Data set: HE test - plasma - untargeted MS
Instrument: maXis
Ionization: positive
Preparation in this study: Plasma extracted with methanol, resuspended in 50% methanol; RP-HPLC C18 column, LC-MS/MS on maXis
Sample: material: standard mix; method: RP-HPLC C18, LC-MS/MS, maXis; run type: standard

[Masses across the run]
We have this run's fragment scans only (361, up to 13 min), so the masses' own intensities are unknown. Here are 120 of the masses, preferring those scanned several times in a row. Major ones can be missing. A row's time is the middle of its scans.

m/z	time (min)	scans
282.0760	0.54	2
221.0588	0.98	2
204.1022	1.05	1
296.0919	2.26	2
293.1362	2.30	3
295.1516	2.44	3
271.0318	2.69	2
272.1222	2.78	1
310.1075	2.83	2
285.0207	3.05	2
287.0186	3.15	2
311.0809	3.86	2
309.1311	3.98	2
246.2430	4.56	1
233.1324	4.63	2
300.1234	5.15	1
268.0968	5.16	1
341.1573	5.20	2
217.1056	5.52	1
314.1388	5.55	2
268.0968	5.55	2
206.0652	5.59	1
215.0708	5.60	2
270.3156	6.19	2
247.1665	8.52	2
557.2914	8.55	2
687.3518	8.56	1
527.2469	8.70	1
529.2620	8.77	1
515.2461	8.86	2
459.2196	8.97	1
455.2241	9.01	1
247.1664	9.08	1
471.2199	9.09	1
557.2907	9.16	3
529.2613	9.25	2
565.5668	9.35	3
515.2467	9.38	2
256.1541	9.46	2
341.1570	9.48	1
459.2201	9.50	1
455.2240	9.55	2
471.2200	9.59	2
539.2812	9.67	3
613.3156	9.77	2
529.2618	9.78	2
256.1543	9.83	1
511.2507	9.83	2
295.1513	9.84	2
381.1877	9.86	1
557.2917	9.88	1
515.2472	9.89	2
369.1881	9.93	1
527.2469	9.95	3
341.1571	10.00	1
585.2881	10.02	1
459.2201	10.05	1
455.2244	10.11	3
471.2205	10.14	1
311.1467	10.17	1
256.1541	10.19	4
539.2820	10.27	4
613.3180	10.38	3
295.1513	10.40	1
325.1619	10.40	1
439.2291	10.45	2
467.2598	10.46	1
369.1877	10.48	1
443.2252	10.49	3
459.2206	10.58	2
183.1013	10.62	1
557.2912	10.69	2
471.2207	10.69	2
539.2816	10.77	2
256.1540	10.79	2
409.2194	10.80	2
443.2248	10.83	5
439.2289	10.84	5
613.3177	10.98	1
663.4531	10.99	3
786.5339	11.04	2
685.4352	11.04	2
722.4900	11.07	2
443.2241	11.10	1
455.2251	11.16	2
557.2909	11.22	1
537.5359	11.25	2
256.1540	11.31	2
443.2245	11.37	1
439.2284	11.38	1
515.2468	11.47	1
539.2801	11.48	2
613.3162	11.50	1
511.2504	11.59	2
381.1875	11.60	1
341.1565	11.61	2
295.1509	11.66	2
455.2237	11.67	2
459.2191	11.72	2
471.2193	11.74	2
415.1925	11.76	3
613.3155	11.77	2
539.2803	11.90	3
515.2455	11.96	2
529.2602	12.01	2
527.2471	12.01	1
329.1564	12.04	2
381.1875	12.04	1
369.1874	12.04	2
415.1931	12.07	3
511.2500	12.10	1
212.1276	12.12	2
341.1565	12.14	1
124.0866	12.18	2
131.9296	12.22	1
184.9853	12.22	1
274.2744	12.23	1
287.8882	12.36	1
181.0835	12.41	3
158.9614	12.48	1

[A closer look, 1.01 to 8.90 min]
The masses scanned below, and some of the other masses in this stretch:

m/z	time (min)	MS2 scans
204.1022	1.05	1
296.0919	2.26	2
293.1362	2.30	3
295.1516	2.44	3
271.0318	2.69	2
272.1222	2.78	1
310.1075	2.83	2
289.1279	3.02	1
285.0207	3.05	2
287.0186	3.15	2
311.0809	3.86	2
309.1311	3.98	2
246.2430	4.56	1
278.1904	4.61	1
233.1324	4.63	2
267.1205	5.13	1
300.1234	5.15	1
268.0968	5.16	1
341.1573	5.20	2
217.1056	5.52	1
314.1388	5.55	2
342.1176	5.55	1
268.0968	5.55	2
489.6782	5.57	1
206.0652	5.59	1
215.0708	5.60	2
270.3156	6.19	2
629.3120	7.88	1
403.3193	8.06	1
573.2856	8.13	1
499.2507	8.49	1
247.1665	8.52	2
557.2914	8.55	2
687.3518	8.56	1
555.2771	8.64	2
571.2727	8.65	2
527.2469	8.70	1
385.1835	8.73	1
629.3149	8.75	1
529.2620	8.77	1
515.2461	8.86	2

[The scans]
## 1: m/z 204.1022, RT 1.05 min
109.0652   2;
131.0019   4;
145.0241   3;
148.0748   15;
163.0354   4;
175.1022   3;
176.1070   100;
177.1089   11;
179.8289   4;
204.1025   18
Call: Neutral losses: CO to 176.1070. Ranked ion formulas (unconfirmed): C12H14NO2+, score 0.78. The first would be C12H13NO2 as [M+H]+. Assuming C12H14NO2+: peaks explained: 176.1070 C11H14NO+, 148.0748 C9H10NO+. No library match.

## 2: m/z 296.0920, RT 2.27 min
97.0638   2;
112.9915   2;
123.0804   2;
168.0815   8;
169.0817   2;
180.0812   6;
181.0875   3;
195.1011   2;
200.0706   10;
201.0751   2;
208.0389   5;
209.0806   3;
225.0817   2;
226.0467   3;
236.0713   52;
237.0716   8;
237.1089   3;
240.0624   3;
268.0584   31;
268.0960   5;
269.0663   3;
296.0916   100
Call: Ion formula probably C17H14NO4+.
Peak formulas, by exact mass: m/z 168.0815 C12H10N+ | m/z 180.0812 C13H10N+ | m/z 200.0706 C12H10NO2+ (loss of C5H4O2) | m/z 236.0713 C15H10NO2+ (loss of C2H4O2) | m/z 268.0960 C16H14NO3+ (loss of CO) | m/z 296.0916 C17H14NO4+ precursor

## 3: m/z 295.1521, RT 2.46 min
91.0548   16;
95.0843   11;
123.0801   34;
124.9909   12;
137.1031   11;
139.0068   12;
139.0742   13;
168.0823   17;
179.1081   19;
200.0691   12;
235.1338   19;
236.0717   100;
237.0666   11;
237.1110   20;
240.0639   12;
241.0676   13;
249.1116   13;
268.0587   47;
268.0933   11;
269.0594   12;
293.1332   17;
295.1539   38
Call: Fragments with one fitting formula: 91.0548 C7H7+. Formula: undetermined. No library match.

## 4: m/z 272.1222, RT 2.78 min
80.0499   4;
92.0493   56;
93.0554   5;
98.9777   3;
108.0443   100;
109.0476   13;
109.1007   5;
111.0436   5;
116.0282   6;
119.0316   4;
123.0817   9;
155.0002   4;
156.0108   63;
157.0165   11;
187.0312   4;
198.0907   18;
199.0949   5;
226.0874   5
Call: Fragments with one fitting formula: 108.0443 C6H6NO+, 92.0493 C6H6N+. Formula: undetermined. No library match.

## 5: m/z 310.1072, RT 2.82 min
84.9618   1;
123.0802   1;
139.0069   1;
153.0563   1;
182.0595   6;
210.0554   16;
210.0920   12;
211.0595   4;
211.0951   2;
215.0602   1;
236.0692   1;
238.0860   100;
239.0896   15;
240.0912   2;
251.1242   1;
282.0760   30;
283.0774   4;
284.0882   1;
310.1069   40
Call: Ion formula probably C18H16NO4+.
Peak formulas, by exact mass: m/z 182.0595 C12H8NO+ | m/z 210.0554 C13H8NO2+ | m/z 210.0920 C14H12NO+ | m/z 238.0860 C15H12NO2+ (loss of C3H4O2) | m/z 282.0760 C16H12NO4+ (loss of C2H4) | m/z 310.1069 C18H16NO4+ precursor

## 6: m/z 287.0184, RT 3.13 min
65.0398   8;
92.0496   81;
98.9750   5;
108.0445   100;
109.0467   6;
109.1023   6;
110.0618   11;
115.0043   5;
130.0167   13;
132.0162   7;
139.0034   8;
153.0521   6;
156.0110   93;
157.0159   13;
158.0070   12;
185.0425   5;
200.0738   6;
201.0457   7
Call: Fragments with one fitting formula: 108.0445 C6H6NO+. Formula: undetermined. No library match.

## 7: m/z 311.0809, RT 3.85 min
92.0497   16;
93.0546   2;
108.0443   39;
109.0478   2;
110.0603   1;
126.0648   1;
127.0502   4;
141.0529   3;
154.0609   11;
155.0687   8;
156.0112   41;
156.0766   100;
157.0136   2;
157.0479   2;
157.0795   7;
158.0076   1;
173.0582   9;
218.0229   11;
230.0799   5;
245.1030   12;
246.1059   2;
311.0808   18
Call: Likely Sulfadimethoxine, COc1cc(NS(=O)(=O)c2ccc(N)cc2)nc(OC)n1 (C12H14N4O4S, [M+H]+).
Ranked candidates for C12H14N4O4S [M+H]+: Sulfadimethoxine, COc1cc(NS(=O)(=O)c2ccc(N)cc2)nc(OC)n1: 79% | sulphamoprine, COc1cc(OC)nc(NS(=O)(=O)c2ccc(N)cc2)n1: 9% | Sulfadoxine, COc1ncnc(NS(=O)(=O)c2ccc(N)cc2)c1OC: 5% | none of these: 7%
Peak formulas, by exact mass: m/z 92.0497 C6H6N+ | m/z 108.0443 C6H6NO+ | m/z 154.0609 C6H8N3O2+ | m/z 156.0112 C6H6NO2S+ | m/z 156.0766 C6H10N3O2+ | m/z 218.0229 C6H8N3O4S+ (loss of C6H7N) | m/z 245.1030 C12H13N4O2+ (loss of H2O2S) | m/z 311.0808 C12H15N4O4S+ precursor

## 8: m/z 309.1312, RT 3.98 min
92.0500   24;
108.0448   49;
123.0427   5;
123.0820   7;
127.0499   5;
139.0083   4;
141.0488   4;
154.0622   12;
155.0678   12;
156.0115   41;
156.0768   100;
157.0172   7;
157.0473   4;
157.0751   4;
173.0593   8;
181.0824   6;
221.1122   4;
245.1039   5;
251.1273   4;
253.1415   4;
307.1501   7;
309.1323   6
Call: Fragments with one fitting formula: 156.0768 C6H10N3O2+, 108.0448 C6H6NO+, 92.0500 C6H6N+. Formula: undetermined. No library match.

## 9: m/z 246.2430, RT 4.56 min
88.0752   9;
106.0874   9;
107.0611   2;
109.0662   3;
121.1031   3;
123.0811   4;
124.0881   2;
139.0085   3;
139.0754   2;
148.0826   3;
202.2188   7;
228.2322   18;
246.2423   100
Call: Composition C14H32NO2+; not identified further. A better scan would help confirm this.

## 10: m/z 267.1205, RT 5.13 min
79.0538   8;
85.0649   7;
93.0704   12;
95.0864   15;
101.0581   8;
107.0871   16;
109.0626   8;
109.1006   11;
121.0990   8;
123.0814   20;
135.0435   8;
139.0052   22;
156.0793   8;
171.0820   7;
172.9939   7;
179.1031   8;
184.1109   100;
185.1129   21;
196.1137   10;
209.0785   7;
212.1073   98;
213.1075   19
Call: Fragments with one fitting formula: 93.0704 C7H9+, 85.0649 C5H9O+, 79.0538 C6H7+. Formula: undetermined. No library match.

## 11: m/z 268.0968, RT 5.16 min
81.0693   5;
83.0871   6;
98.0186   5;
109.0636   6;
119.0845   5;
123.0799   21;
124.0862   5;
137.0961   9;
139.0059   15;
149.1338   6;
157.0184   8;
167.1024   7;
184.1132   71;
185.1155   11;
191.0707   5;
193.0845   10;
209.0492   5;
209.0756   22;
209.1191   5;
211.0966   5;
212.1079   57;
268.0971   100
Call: Ion formula probably C16H14NO3+.

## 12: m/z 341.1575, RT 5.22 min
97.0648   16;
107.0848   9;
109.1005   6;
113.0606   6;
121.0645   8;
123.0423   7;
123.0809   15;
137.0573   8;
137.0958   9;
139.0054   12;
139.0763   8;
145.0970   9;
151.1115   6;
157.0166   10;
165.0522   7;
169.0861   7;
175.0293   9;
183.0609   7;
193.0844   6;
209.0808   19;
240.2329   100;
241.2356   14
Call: Ion formula probably C15H26NaO7+. This spectrum alone may not be enough to confirm it. Much of the strong signal is not assigned to this ion.

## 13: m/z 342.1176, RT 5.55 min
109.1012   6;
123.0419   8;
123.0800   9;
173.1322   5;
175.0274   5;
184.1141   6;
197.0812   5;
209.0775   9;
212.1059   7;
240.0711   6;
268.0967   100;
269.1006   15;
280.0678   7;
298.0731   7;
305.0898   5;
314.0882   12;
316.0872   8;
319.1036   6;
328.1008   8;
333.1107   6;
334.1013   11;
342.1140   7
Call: Fragments with one fitting formula: 109.1012 C8H13+. Formula: undetermined. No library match.

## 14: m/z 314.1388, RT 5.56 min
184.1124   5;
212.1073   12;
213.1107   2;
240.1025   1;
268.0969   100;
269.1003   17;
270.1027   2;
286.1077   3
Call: Likely Coumarin 314, CCOC(=O)c1cc2cc3c4c(c2oc1=O)CCCN4CCC3 (C18H19NO4, [M+H]+). Likely class: Coumarins and derivatives.
Ranked candidates for C18H19NO4 [M+H]+: Coumarin 314, CCOC(=O)c1cc2cc3c4c(c2oc1=O)CCCN4CCC3: 89% | none of these: 11%
Peak formulas, by exact mass: m/z 184.1124 C13H14N+ | m/z 212.1073 C14H14NO+ | m/z 268.0969 C16H14NO3+ (loss of C2H6O)

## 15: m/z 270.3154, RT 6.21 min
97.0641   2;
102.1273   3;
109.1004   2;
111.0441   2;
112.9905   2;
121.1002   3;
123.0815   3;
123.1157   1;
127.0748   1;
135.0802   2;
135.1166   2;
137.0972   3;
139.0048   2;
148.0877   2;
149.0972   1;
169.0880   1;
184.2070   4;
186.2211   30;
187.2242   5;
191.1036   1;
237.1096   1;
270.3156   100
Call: Composition C18H40N+; not identified further. Likely class: Organonitrogen compounds. A better scan would help confirm this.
Peak formulas, by exact mass: m/z 102.1273 C6H16N+ | m/z 186.2211 C12H28N+ (loss of C6H12) | m/z 270.3156 C18H40N+ precursor

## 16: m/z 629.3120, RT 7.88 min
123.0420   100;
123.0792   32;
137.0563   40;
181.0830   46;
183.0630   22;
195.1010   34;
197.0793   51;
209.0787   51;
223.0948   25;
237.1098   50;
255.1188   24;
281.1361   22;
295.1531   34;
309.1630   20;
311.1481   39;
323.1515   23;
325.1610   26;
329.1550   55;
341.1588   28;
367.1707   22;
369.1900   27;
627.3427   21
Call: Formula: undetermined. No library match.

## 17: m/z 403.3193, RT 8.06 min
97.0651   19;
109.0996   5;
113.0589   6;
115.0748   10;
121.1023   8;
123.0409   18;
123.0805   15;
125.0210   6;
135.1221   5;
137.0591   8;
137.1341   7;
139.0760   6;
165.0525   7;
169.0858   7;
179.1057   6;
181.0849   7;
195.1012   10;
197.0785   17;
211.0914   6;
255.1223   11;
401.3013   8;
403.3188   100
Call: Fragments with one fitting formula: 97.0651 C6H9O+. Formula: undetermined. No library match.

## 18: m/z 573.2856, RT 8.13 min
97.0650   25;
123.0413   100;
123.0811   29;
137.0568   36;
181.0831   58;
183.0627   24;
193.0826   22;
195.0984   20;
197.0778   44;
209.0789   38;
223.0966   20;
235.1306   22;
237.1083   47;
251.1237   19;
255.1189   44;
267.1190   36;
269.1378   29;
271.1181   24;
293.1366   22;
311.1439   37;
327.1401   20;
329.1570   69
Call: Fragments with one fitting formula: 97.0650 C6H9O+. Formula: undetermined. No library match.

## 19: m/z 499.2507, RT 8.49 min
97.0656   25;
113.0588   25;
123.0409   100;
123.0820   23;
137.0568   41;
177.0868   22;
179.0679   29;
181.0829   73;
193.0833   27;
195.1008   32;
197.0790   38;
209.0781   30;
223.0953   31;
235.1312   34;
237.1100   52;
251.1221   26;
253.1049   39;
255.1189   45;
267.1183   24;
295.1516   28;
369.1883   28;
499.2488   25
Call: Formula: undetermined. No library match.

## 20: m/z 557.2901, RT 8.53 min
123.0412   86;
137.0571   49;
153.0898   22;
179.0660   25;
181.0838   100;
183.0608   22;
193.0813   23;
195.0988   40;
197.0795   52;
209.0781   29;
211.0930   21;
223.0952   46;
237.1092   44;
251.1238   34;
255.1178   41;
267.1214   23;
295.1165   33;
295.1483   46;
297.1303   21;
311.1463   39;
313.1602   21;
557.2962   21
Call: Formula: undetermined. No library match.

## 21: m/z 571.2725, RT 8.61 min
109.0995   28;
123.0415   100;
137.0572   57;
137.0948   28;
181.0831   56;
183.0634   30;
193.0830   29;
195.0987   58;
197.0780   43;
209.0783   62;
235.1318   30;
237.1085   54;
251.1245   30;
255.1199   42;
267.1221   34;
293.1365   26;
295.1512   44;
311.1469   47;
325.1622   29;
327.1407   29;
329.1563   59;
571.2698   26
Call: Formula: undetermined. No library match.

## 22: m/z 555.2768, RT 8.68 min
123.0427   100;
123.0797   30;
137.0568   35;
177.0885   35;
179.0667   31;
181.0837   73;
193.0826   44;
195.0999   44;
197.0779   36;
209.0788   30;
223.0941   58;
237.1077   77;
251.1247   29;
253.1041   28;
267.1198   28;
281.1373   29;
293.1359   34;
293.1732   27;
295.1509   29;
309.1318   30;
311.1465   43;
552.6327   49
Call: Formula: undetermined. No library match.

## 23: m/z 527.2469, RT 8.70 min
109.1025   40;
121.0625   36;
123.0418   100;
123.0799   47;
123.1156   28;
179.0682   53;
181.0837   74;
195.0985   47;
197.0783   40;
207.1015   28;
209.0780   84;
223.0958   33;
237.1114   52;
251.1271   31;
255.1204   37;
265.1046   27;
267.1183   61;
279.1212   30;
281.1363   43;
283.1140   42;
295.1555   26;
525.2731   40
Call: Formula: undetermined. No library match.

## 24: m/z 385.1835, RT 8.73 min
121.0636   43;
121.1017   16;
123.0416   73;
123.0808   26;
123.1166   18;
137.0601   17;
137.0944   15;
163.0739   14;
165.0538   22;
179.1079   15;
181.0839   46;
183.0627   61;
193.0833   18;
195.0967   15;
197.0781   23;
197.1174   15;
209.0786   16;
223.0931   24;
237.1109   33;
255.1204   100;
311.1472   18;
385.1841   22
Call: Fragments with one fitting formula: 123.1166 C9H15+. Ranked ion formulas (unconfirmed): C17H30NaO8+, score 0.20. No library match.

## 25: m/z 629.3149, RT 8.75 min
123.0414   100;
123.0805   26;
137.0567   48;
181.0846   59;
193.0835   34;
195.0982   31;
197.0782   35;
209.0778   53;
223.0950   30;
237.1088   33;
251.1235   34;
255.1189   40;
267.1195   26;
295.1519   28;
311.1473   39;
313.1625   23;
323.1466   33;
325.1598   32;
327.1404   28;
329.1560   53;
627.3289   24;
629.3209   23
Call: Formula: undetermined. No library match.

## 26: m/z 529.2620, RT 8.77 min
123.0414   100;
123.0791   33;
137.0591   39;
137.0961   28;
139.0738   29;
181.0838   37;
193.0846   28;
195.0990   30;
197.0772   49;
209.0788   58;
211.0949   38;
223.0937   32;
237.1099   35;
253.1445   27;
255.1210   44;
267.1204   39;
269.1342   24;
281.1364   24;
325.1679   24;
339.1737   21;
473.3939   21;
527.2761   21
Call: Formula: undetermined. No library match.

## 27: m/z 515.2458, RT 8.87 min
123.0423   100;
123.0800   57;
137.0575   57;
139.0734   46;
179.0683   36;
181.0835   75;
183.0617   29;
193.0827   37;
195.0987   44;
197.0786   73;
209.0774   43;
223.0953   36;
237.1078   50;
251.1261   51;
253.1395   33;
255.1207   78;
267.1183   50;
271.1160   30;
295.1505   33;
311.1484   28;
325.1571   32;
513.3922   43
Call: Ion formula probably C21H35N6O9+. This spectrum alone may not be enough to confirm it.
Peak formulas, by exact mass: m/z 251.1261 C12H17N3O3+• | m/z 253.1395 C9H21N2O6+ | m/z 271.1160 C11H17N3O5+• | m/z 311.1484 C16H23O6+

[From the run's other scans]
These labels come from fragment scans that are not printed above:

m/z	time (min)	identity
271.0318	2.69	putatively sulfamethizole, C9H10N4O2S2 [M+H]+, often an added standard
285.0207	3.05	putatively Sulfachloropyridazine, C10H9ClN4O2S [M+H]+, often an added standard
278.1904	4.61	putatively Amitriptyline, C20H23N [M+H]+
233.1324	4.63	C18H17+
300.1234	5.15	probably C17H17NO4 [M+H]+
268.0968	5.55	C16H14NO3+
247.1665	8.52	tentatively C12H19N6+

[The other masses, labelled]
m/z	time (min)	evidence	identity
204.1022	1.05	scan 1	unassigned
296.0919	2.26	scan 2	tentatively C17H14NO4+
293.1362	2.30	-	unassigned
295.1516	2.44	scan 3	unassigned
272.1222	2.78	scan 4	unassigned
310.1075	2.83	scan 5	tentatively C18H16NO4+
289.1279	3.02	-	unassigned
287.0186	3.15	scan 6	unassigned
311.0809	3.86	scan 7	likely Sulfadimethoxine, C12H14N4O4S [M+H]+, often an added standard
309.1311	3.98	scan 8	unassigned
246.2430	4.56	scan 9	probably C14H32NO2+
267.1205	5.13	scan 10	unassigned
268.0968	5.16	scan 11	tentatively C16H14NO3+
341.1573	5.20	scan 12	tentatively C15H26NaO7+ (the spectrum may be mixed)
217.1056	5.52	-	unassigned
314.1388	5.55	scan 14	likely Coumarin 314, C18H19NO4 [M+H]+, usually a lab contaminant
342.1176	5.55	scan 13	unassigned
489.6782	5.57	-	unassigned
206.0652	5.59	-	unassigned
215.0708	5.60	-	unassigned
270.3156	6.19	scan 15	probably C18H40N+
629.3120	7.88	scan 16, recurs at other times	unassigned (perhaps background, or a peak's tail)
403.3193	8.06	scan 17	unassigned
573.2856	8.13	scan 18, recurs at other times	unassigned (perhaps background, or a peak's tail)
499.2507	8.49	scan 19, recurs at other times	unassigned (perhaps background, or a peak's tail)
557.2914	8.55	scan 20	unassigned
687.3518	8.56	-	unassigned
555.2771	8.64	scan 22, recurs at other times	unassigned (perhaps background, or a peak's tail)
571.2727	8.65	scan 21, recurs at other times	unassigned (perhaps background, or a peak's tail)
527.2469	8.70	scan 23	unassigned
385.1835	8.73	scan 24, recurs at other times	unassigned (perhaps background, or a peak's tail)
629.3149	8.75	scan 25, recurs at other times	unassigned (perhaps background, or a peak's tail)
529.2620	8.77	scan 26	unassigned
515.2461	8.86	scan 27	tentatively C21H35N6O9+